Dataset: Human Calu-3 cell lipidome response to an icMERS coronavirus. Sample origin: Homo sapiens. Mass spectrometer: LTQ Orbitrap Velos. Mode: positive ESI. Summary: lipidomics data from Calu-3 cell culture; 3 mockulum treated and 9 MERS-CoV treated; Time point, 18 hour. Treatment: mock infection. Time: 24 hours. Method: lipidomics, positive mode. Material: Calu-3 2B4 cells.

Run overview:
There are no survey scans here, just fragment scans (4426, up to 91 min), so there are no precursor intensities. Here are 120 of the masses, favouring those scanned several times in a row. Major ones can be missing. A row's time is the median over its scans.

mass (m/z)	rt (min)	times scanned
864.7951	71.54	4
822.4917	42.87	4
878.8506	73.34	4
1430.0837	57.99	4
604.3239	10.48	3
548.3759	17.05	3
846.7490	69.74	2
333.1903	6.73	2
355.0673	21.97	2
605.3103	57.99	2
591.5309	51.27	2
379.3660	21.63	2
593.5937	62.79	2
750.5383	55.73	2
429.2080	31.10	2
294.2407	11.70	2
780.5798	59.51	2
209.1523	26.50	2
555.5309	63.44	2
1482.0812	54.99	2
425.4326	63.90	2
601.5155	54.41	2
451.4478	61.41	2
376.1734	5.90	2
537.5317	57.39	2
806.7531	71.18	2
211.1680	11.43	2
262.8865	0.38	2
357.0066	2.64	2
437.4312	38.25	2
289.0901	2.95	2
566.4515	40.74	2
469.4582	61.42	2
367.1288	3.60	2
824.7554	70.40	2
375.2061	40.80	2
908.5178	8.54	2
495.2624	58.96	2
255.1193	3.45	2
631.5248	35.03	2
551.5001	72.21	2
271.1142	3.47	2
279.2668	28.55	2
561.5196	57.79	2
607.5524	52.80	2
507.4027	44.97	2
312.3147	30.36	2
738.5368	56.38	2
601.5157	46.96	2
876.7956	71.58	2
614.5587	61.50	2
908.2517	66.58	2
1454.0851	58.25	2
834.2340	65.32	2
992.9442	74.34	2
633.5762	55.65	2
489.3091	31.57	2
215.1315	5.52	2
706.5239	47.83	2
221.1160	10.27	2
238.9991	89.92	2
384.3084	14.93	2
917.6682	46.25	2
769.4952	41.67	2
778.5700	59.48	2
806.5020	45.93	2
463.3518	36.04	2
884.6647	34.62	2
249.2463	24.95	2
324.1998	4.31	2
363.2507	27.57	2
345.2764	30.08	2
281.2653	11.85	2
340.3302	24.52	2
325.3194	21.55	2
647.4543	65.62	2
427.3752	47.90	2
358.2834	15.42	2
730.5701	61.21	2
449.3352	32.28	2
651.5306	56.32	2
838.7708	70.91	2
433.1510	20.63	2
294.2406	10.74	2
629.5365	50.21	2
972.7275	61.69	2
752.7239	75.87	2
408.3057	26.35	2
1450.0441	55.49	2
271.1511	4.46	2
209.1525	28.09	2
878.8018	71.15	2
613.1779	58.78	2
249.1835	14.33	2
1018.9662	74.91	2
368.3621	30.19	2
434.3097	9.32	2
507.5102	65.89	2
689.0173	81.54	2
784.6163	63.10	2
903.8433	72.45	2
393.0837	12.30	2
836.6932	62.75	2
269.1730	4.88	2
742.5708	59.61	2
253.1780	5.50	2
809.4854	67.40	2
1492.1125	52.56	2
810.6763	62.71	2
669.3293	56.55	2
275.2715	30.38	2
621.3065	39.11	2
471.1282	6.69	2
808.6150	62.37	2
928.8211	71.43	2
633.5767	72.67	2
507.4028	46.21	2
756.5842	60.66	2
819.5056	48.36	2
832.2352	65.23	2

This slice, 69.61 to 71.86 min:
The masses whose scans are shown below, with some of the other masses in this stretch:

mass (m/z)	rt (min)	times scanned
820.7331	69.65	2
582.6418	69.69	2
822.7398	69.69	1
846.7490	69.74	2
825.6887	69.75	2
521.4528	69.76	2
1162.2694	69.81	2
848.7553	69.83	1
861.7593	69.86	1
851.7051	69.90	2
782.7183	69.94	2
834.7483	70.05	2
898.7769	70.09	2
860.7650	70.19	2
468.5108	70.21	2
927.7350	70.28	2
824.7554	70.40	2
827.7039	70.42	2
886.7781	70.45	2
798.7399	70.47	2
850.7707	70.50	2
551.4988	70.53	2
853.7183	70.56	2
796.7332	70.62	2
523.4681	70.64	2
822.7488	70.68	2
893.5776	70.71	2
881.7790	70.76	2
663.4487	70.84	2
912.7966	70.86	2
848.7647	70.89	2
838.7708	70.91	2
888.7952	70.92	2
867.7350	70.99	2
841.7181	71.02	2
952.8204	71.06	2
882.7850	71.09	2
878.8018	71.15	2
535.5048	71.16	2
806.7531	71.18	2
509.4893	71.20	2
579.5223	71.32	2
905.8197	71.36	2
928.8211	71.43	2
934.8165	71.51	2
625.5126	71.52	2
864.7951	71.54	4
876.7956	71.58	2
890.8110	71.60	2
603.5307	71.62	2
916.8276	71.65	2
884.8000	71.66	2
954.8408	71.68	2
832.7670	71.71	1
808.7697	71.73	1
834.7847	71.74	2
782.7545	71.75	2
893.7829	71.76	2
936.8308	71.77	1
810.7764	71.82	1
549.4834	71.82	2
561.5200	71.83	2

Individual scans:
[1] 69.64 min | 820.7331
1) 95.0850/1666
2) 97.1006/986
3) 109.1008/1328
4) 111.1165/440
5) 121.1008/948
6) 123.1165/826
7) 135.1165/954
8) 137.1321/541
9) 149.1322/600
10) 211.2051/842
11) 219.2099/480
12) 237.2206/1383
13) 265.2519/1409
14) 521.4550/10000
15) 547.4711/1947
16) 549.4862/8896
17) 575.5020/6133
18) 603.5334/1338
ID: Level 3: TG 48:2 | C51H94O6 | [M+NH4]+.
Fragment ions:
603.5334 = C39H71O4+
575.5020 = C37H67O4+
549.4862 = C35H65O4+
547.4711 = C35H63O4+
521.4550 = C33H61O4+
265.2519 = C18H33O+
237.2206 = C16H29O+
219.2099 = C16H27+
211.2051 = C14H27O+
149.1322 = C11H17+
137.1321 = C10H17+
135.1165 = C10H15+
123.1165 = C9H15+
121.1008 = C9H13+
111.1165 = C8H15+
109.1008 = C8H13+
97.1006 = C7H13+
95.0850 = C7H11+

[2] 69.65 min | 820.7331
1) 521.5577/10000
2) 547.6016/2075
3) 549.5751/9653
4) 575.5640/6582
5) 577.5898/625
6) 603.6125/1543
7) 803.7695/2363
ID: Composition C51H98NO6+; not identified further. This scan alone may not settle the call.

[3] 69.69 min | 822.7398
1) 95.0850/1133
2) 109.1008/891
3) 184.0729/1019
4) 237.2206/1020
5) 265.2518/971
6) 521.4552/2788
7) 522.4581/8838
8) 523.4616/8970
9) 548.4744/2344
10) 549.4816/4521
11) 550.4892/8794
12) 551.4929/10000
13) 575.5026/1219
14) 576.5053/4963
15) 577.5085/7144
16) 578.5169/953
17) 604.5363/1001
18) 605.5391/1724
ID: Tentative composition C51H98NO6+. What was isolated is the M+2 isotope of that ion.

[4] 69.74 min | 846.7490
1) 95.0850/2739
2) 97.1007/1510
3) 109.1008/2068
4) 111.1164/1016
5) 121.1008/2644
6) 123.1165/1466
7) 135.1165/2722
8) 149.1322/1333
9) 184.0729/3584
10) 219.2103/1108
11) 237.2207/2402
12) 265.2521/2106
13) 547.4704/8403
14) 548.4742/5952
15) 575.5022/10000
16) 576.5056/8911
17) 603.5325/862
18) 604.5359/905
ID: triacylglycerol; TG 50:3; C53H96O6; [M+NH4]+. Only the total of carbons and double bonds is known.
Fragment ions:
603.5325 = C39H71O4+
575.5022 = C37H67O4+
547.4704 = C35H63O4+
265.2521 = C18H33O+
237.2207 = C16H29O+
219.2103 = C16H27+
149.1322 = C11H17+
135.1165 = C10H15+
123.1165 = C9H15+
121.1008 = C9H13+
111.1164 = C8H15+
109.1008 = C8H13+
97.1007 = C7H13+
95.0850 = C7H11+

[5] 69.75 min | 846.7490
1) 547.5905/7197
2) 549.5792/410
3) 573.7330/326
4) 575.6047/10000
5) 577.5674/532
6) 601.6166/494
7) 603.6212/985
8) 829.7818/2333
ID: Composition C53H100NO6+; not identified further. This scan alone may not settle the call.

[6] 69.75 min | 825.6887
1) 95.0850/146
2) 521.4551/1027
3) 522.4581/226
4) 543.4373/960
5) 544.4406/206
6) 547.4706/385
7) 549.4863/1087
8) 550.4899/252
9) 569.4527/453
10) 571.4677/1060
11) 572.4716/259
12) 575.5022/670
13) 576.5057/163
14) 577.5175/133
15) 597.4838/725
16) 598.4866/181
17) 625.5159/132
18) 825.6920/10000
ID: Ion C51H94NaO6+, likely [M+Na]+ of C51H94O6; structure open. (p = 0.97).
Fragment ions:
825.6920 = C51H94NaO6+ (precursor)
625.5159 = C39H70NaO4+
597.4838 = C37H66NaO4+
575.5022 = C37H67O4+
571.4677 = C35H64NaO4+
569.4527 = C35H62NaO4+
547.4706 = C35H63O4+
521.4551 = C33H61O4+
95.0850 = C7H11+

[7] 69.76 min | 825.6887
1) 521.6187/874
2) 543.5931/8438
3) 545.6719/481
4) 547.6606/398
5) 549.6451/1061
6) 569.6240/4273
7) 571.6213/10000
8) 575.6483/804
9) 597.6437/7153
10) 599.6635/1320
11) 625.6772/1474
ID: Composition C51H94NaO6+; not identified further. This scan alone may not settle the call.

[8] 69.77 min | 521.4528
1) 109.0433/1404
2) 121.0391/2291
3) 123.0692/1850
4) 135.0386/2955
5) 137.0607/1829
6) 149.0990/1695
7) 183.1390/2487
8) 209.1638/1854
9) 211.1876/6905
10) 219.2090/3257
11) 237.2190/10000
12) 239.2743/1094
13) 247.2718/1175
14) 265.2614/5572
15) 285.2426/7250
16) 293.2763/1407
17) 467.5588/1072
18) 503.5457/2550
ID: Composition C33H61O4+; not identified further. This scan alone may not settle the call.

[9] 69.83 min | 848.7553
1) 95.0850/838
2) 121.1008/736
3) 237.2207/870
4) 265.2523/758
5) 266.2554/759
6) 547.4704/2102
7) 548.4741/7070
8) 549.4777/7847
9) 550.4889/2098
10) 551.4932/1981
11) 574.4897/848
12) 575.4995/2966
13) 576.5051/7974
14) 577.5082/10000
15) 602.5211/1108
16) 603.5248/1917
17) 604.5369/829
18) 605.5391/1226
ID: Tentative composition C53H100NO6+. What was isolated is the M+2 isotope of that ion.

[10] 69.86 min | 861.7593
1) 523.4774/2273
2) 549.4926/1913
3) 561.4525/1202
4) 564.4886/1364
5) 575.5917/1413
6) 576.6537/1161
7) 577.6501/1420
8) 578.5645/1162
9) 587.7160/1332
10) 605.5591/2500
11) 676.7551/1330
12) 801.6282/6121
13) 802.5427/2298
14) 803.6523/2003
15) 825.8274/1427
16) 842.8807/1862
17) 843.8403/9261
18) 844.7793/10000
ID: Tentative composition C53H101N2O6+. This ion alone may not settle the call.

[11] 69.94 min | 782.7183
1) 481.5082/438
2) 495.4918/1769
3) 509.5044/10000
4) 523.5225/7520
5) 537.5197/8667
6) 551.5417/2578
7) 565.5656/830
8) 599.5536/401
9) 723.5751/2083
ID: Composition C48H96NO6+; not identified further. This scan alone may not settle the call.

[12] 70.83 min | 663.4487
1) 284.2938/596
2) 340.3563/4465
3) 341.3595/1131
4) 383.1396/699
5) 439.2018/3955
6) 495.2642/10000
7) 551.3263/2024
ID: [M+H]+ of C42H63O4P; probably Tris(2,4-di-tert-butylphenyl)phosphate, CC(C)(C)c1ccc(OP(=O)(Oc2ccc(C(C)(C)C)cc2C(C)(C)C)Oc2ccc(C(C)(C)C)cc2C(C)(C)C)c(C(C)(C)C)c1 or a near isomer. (p = 0.79).
Structure candidates for C42H63O4P [M+H]+, most likely first:
0.41 Tris(2,4-di-tert-butylphenyl)phosphate, CC(C)(C)c1ccc(OP(=O)(Oc2ccc(C(C)(C)C)cc2C(C)(C)C)Oc2ccc(C(C)(C)C)cc2C(C)(C)C)c(C(C)(C)C)c1
0.03 tris(3,5-ditert-butylphenyl) phosphate, CC(C)(C)c1cc(OP(=O)(Oc2cc(C(C)(C)C)cc(C(C)(C)C)c2)Oc2cc(C(C)(C)C)cc(C(C)(C)C)c2)cc(C(C)(C)C)c1
0.56 other
Fragment ions:
551.3263 = C34H48O4P+
495.2642 = C30H40O4P+
439.2018 = C26H32O4P+
383.1396 = C22H24O4P+

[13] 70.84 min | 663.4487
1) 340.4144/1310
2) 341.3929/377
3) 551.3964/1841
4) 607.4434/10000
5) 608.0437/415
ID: Composition C42H64O4P+; not identified further. This scan alone may not settle the call. Much of the strong signal is not assigned to this ion.

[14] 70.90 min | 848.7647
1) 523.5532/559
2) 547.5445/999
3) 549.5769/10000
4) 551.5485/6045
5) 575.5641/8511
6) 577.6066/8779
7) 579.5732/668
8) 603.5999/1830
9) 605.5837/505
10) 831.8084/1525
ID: Tentative composition C53H102NO6+.

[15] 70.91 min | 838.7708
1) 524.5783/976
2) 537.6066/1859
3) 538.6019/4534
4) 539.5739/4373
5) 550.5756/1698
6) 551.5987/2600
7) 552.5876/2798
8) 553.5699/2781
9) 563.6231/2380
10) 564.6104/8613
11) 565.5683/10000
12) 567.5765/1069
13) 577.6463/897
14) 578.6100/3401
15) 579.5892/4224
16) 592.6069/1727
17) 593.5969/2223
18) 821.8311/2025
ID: Tentative composition C52H102NO6+. What was isolated is the M+2 isotope of that ion.

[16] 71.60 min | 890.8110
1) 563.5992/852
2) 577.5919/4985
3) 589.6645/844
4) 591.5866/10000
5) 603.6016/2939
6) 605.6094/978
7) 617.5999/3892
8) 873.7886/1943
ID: Tentative composition C56H108NO6+. This scan alone may not settle the call.

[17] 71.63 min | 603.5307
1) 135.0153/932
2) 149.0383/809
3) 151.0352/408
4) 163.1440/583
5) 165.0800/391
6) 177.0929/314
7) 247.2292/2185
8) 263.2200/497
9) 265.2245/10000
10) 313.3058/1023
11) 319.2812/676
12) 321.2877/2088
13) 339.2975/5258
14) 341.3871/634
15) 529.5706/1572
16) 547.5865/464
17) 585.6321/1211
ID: Composition C39H71O4+; not identified further. This scan alone may not settle the call.

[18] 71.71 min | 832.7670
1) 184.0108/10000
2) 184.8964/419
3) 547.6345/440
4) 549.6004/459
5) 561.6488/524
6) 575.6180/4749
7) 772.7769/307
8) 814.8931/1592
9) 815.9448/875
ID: Tentative composition C53H102NO5+. This scan alone may not settle the call. Much of the strong signal is not assigned to this ion.

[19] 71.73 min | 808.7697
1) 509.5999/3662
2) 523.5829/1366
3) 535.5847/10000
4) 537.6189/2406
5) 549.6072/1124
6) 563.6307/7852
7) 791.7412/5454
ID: Tentative composition C51H102NO5+. This scan alone may not settle the call.

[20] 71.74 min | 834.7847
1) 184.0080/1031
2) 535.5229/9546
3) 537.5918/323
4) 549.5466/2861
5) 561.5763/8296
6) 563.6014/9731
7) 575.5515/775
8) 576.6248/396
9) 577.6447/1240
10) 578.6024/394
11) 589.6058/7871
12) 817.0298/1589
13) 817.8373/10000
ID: Tentative composition C53H104NO5+.

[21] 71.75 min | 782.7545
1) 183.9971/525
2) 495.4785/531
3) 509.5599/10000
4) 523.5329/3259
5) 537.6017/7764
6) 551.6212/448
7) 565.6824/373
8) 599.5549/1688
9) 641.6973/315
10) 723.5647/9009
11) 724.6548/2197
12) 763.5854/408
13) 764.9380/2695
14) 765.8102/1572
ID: Tentative composition C49H100NO5+. Much of the strong signal is not assigned to this ion.

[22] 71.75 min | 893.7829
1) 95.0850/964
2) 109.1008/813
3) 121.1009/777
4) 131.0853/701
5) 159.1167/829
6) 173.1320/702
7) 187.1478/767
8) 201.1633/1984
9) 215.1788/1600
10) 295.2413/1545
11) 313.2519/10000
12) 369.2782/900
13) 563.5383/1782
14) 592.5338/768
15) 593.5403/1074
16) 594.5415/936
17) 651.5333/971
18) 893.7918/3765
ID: Low-mass fragments fit 173.1320 C13H17+, 159.1167 C12H15+, 131.0853 C10H11+, 121.1009 C9H13+, 109.1008 C8H13+, 95.0850 C7H11+.

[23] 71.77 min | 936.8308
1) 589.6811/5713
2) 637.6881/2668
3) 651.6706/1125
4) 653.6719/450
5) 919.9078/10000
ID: Tentative composition C61H110NO5+. This scan alone may not settle the call.

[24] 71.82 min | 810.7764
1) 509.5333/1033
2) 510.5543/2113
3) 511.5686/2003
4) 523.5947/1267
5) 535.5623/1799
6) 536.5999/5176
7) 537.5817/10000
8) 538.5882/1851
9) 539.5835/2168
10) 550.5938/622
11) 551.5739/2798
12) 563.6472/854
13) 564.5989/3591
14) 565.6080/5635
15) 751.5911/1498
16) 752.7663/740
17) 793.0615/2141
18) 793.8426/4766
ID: Tentative composition C51H102NO5+. What was isolated is the M+2 isotope of that ion.

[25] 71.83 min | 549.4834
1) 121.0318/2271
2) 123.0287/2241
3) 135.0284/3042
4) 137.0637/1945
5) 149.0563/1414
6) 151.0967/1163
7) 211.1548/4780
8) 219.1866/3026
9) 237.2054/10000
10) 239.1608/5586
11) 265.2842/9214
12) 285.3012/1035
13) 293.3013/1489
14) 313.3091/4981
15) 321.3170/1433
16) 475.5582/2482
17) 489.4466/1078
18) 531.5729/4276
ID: Composition C35H65O4+; not identified further. This scan alone may not settle the call.

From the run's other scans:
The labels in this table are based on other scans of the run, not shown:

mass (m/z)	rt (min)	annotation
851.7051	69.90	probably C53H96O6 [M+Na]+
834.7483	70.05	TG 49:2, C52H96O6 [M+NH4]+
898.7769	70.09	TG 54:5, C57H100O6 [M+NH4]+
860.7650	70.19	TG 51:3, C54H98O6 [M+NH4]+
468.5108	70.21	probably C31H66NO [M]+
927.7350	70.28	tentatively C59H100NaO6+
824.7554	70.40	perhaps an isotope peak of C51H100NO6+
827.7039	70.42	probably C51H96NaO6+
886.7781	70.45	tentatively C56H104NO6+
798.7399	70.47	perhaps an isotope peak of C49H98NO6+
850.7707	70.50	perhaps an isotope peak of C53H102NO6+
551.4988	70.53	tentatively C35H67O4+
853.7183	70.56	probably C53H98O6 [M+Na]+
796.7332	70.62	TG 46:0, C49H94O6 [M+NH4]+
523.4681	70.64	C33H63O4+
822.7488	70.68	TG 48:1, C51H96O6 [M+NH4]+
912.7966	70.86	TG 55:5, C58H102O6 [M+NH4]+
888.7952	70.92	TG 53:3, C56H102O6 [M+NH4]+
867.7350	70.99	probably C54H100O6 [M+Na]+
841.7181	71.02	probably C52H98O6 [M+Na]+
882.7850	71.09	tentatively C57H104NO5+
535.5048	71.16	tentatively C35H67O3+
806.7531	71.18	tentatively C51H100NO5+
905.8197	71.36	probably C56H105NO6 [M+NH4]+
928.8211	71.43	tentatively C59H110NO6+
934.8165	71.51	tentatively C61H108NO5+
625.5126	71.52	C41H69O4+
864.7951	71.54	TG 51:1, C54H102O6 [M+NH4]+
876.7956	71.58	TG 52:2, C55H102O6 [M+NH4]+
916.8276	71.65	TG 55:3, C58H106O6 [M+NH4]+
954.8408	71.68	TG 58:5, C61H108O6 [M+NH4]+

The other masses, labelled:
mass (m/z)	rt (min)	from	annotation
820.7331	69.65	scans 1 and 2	TG 48:2, C51H94O6 [M+NH4]+
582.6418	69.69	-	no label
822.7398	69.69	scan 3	perhaps an isotope peak of C51H98NO6+
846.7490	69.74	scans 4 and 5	TG 50:3, C53H96O6 [M+NH4]+
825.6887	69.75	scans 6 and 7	probably C51H94O6 [M+Na]+
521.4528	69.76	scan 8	probably C33H61O4+
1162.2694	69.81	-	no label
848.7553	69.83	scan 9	perhaps an isotope peak of C53H100NO6+
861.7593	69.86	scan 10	tentatively C53H101N2O6+
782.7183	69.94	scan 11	probably C48H96NO6+
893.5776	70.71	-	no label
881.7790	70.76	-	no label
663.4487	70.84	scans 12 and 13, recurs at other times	likely Tris(2,4-di-tert-butylphenyl)phosphate or an isomer, C42H63O4P [M+H]+, usually a lab contaminant (perhaps background, or a peak's tail)
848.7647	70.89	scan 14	tentatively C53H102NO6+
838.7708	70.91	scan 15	perhaps an isotope peak of C52H102NO6+
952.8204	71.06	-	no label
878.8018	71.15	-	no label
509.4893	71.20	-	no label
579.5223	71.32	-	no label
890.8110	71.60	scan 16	tentatively C56H108NO6+
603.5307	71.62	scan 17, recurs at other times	probably C39H71O4+ (perhaps background, or a peak's tail)
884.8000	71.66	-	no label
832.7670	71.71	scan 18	tentatively C53H102NO5+ (the spectrum may be mixed)
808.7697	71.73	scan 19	tentatively C51H102NO5+
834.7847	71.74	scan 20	tentatively C53H104NO5+
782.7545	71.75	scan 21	tentatively C49H100NO5+ (the spectrum may be mixed)
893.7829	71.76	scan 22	no label
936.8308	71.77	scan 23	tentatively C61H110NO5+
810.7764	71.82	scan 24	perhaps an isotope peak of C51H102NO5+
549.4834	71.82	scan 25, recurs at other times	probably C35H65O4+ (perhaps background, or a peak's tail)
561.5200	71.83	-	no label